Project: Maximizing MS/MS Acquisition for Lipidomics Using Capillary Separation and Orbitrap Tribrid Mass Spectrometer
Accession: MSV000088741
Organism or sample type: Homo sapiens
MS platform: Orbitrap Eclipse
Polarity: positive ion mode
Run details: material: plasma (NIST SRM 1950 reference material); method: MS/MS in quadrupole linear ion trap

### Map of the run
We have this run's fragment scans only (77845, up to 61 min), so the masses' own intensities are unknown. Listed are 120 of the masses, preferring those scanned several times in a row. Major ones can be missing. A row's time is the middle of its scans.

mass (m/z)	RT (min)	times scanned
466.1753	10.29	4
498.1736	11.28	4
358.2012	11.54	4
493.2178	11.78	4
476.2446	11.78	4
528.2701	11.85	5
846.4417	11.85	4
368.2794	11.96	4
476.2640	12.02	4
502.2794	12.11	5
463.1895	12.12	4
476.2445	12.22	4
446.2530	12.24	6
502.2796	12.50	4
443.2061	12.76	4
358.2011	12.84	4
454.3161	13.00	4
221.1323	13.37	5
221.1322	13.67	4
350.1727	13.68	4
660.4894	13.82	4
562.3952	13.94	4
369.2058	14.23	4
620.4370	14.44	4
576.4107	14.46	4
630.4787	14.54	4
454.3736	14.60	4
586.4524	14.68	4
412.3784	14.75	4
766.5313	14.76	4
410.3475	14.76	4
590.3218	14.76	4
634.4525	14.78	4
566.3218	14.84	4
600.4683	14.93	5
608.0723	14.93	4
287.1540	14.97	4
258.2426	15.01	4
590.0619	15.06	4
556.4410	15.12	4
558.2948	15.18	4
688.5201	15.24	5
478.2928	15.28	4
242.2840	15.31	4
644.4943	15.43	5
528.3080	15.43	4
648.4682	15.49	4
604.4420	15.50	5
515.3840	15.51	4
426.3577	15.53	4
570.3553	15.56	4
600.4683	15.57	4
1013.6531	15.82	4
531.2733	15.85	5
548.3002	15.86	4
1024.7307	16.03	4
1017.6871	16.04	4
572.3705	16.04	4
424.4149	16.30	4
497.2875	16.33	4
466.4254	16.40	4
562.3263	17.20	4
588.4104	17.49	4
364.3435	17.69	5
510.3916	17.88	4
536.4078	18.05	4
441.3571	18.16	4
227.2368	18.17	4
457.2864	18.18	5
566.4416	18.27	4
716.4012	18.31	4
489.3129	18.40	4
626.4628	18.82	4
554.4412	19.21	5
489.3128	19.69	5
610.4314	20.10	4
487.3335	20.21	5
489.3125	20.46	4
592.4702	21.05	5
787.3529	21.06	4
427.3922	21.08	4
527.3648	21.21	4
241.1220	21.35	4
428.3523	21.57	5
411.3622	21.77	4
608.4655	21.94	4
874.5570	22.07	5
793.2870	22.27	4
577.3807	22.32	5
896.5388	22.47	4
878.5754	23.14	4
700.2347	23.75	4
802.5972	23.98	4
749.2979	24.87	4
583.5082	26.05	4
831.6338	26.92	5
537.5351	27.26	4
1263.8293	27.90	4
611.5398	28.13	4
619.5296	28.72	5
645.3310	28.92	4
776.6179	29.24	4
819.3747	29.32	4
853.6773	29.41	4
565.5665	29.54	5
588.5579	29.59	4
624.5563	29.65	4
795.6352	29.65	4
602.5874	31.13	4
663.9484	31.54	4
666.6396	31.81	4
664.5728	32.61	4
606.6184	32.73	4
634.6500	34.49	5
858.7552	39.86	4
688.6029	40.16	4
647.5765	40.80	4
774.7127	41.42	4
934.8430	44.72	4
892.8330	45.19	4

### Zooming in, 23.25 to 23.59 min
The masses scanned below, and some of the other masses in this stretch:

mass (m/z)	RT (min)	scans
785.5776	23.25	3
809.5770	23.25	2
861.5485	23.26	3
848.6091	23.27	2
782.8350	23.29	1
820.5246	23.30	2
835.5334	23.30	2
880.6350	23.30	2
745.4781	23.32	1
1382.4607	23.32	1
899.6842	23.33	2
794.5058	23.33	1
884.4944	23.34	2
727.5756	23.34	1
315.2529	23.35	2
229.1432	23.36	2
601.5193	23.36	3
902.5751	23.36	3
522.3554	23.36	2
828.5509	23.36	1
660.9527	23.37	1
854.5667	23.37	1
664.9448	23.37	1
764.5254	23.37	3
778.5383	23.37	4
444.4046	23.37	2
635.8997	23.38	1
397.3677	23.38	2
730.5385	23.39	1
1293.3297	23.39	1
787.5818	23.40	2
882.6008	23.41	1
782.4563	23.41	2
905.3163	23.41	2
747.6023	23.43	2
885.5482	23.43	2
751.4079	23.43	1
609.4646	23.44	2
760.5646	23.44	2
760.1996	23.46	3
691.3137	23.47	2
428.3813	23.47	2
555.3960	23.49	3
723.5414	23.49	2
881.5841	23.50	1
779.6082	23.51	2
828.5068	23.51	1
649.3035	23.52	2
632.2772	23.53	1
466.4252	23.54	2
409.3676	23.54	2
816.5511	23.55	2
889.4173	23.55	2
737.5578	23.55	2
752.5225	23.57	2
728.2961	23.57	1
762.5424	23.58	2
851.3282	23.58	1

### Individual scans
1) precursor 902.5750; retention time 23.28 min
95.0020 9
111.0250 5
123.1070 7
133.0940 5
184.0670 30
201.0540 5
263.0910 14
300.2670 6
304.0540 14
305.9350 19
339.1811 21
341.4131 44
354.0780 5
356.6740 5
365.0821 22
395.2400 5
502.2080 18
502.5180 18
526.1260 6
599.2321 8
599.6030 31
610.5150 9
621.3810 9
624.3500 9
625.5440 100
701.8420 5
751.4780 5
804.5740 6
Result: Ion formula probably C47H85NO13P+. This scan alone may not settle the call.

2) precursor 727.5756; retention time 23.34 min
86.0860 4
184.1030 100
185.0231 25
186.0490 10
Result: Composition C41H80N2O6P+; not identified further. This scan alone may not settle the call. Much of the strong signal is not assigned to this ion.

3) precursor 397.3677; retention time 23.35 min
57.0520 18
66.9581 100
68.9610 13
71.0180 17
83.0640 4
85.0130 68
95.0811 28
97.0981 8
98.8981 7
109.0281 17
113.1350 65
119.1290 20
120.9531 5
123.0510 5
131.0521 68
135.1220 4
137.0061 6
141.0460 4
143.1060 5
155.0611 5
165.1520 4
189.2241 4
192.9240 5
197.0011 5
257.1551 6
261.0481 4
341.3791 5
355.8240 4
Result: Formula: undetermined. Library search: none.

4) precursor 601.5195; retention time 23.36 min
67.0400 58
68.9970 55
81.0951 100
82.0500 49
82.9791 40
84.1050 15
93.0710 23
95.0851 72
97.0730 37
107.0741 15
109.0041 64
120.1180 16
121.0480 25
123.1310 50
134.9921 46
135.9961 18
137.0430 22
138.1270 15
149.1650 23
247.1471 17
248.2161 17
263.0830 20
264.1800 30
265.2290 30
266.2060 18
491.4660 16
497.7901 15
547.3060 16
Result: Ion formula probably C39H69O4+. Much of the strong signal is not assigned to this ion.

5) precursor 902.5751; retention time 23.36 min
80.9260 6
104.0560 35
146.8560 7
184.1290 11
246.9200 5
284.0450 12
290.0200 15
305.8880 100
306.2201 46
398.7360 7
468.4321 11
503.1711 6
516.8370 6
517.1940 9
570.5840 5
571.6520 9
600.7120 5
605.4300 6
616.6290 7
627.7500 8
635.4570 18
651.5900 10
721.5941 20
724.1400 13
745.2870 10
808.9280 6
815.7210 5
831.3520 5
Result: Ion formula probably C47H85NO13P+. This scan alone may not settle the call. Much of the strong signal is not assigned to this ion.

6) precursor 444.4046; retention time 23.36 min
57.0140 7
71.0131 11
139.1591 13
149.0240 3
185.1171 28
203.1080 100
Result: Composition C26H54NO4+; not identified further. This scan alone may not settle the call.

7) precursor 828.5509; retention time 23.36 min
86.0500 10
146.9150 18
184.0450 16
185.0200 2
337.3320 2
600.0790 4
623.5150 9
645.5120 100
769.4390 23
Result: Tentatively the lipid PC 38:6 (C46H80NO8P, [M+Na]+). This scan alone may not settle the call. Confidence 0.63.

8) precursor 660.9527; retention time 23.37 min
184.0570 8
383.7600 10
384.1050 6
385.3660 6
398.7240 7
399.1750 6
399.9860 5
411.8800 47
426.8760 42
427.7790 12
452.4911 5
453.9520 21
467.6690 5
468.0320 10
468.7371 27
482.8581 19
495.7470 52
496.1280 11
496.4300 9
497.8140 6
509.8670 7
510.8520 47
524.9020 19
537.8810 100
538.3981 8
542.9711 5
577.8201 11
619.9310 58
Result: Likely inorganic or metal-containing ion. Confidence 0.65.

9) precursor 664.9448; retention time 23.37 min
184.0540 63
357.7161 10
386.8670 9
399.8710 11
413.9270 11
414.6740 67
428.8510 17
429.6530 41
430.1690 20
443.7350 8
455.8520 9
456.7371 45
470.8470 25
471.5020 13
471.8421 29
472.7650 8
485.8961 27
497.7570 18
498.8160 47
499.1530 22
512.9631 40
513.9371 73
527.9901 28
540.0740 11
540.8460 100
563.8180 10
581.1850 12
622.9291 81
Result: Likely inorganic or metal-containing ion. Confidence 0.65.

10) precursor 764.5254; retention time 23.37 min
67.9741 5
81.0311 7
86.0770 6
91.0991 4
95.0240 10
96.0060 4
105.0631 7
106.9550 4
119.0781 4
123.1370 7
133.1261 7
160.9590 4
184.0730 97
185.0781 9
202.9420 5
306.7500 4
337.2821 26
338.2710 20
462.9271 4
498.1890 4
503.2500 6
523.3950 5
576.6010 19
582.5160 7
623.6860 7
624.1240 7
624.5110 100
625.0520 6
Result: Precursor ion composition C43H75NO8P+; no structure assigned.
Assigned peaks:
  184.0730 C5H15NO4P+
  624.5110 C37H71NO4P+

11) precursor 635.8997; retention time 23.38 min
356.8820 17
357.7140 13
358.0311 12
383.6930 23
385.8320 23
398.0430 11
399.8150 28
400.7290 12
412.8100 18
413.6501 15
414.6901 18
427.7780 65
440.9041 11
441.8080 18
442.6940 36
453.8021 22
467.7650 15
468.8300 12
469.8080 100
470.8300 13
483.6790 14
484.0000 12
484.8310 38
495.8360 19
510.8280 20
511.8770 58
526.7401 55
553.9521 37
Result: Likely inorganic or metal-containing ion. Confidence 0.65.

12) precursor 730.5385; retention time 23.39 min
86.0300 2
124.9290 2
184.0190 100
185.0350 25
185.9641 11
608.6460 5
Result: Composition C40H77NO8P+; not identified further. This scan alone may not settle the call. Much of the strong signal is not assigned to this ion.

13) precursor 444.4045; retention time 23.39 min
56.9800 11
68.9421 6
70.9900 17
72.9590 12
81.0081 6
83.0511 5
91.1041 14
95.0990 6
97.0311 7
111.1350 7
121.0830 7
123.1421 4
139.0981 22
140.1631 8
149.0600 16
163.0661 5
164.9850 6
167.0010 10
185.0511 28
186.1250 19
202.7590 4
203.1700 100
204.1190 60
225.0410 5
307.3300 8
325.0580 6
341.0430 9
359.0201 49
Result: Ion formula probably C26H54NO4+. Much of the strong signal is not assigned to this ion.

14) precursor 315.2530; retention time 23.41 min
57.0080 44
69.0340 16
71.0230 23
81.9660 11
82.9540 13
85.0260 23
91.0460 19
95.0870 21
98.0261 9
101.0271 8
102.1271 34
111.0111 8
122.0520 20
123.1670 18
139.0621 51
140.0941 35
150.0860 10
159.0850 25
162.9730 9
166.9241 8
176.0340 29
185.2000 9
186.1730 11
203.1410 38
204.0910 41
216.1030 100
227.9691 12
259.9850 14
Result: Ion formula probably C18H35O4+. Much of the strong signal is not assigned to this ion.

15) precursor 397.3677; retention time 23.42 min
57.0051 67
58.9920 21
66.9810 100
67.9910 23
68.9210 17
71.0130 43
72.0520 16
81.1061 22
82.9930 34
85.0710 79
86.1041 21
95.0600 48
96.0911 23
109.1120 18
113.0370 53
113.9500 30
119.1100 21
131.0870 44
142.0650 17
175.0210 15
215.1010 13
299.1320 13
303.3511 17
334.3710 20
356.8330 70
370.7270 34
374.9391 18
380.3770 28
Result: Formula: undetermined. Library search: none.

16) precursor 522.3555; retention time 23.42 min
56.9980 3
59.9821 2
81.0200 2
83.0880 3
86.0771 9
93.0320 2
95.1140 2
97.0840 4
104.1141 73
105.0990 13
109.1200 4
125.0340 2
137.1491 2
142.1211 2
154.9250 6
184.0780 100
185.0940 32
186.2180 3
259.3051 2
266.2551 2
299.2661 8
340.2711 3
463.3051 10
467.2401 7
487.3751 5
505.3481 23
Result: Ion formula probably C26H53NO7P+. Much of the strong signal is not assigned to this ion.

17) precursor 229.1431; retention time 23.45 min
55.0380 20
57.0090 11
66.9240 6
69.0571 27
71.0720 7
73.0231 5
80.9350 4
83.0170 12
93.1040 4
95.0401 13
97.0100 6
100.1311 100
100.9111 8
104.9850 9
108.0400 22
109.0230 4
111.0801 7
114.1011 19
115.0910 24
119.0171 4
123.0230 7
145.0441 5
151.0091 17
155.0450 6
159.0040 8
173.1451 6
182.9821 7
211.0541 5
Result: Formula: undetermined. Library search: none.

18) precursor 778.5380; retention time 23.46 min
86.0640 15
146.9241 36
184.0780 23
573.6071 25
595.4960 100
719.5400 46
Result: C44H77NO8P+; most likely C44H76NO8P as [M+H]+. No structure assigned.

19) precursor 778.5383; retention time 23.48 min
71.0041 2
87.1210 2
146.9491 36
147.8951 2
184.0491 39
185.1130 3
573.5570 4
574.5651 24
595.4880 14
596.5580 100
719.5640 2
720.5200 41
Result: Ion formula probably C44H77NO8P+.

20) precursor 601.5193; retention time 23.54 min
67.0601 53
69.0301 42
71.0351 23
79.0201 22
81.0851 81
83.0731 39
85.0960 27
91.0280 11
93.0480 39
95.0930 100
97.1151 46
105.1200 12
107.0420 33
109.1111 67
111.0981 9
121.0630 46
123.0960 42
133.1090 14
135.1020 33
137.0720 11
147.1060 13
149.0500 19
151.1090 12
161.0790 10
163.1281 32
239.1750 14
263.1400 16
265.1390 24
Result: Ion formula probably C39H69O4+.

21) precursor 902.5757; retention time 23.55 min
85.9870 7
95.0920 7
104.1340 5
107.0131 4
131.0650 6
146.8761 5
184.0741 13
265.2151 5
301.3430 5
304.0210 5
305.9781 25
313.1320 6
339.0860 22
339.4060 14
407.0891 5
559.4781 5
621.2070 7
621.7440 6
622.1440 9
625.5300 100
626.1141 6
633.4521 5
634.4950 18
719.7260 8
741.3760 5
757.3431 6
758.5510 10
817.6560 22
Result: Ion formula probably C47H85NO13P+. Confidence 0.59.
Assigned peaks:
  265.2151 C17H29O2+
  304.0210 C10H11NO8P+
  339.0860 C19H15O6+
  625.5300 C38H74O4P+
  634.4950 C38H69NO4P+

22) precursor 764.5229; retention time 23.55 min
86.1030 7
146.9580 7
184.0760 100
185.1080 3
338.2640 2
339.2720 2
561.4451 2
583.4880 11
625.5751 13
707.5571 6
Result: C43H75NO8P+; most likely C43H74NO8P as [M+H]+. No structure assigned. Confidence 0.98.
Assigned peaks:
  184.0760 C12H10NO+
  625.5751 C42H75NO2+•

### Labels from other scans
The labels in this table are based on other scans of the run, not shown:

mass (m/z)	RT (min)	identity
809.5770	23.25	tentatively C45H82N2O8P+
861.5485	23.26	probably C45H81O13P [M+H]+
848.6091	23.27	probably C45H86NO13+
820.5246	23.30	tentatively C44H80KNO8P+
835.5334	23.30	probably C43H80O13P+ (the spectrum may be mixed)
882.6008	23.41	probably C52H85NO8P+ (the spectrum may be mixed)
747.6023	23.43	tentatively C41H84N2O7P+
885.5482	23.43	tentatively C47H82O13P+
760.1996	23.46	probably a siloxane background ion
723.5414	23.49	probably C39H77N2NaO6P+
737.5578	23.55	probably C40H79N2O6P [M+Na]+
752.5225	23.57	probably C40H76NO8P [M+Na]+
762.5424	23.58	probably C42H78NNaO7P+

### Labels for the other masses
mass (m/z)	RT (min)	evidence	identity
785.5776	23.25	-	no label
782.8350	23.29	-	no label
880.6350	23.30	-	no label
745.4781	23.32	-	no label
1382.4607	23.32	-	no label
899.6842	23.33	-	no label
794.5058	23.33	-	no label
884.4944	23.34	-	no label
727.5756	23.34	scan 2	probably C41H80N2O6P+ (the spectrum may be mixed)
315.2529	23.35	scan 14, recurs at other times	tentatively C18H35O4+ (the spectrum may be mixed) (perhaps background, or a peak's tail)
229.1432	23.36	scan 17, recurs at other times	no label (perhaps background, or a peak's tail)
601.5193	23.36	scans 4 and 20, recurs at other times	tentatively C39H69O4+ (the spectrum may be mixed) (perhaps background, or a peak's tail)
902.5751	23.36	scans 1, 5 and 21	tentatively C47H85NO13P+
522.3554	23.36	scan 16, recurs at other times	tentatively C26H53NO7P+ (the spectrum may be mixed) (perhaps background, or a peak's tail)
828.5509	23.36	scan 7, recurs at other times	tentatively PC 38:6, C46H80NO8P [M+Na]+ (perhaps background, or a peak's tail)
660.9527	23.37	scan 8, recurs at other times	probably an inorganic or metal-containing ion (perhaps background, or a peak's tail)
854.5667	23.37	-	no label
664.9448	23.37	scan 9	probably an inorganic or metal-containing ion
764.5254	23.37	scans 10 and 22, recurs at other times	probably C43H74NO8P [M+H]+ (perhaps background, or a peak's tail)
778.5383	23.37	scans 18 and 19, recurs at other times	probably C44H76NO8P [M+H]+ (perhaps background, or a peak's tail)
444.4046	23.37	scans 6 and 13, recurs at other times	probably C26H54NO4+ (perhaps background, or a peak's tail)
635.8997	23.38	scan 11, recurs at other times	probably an inorganic or metal-containing ion (perhaps background, or a peak's tail)
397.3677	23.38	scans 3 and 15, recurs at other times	no label (perhaps background, or a peak's tail)
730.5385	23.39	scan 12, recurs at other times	probably C40H77NO8P+ (the spectrum may be mixed) (perhaps background, or a peak's tail)
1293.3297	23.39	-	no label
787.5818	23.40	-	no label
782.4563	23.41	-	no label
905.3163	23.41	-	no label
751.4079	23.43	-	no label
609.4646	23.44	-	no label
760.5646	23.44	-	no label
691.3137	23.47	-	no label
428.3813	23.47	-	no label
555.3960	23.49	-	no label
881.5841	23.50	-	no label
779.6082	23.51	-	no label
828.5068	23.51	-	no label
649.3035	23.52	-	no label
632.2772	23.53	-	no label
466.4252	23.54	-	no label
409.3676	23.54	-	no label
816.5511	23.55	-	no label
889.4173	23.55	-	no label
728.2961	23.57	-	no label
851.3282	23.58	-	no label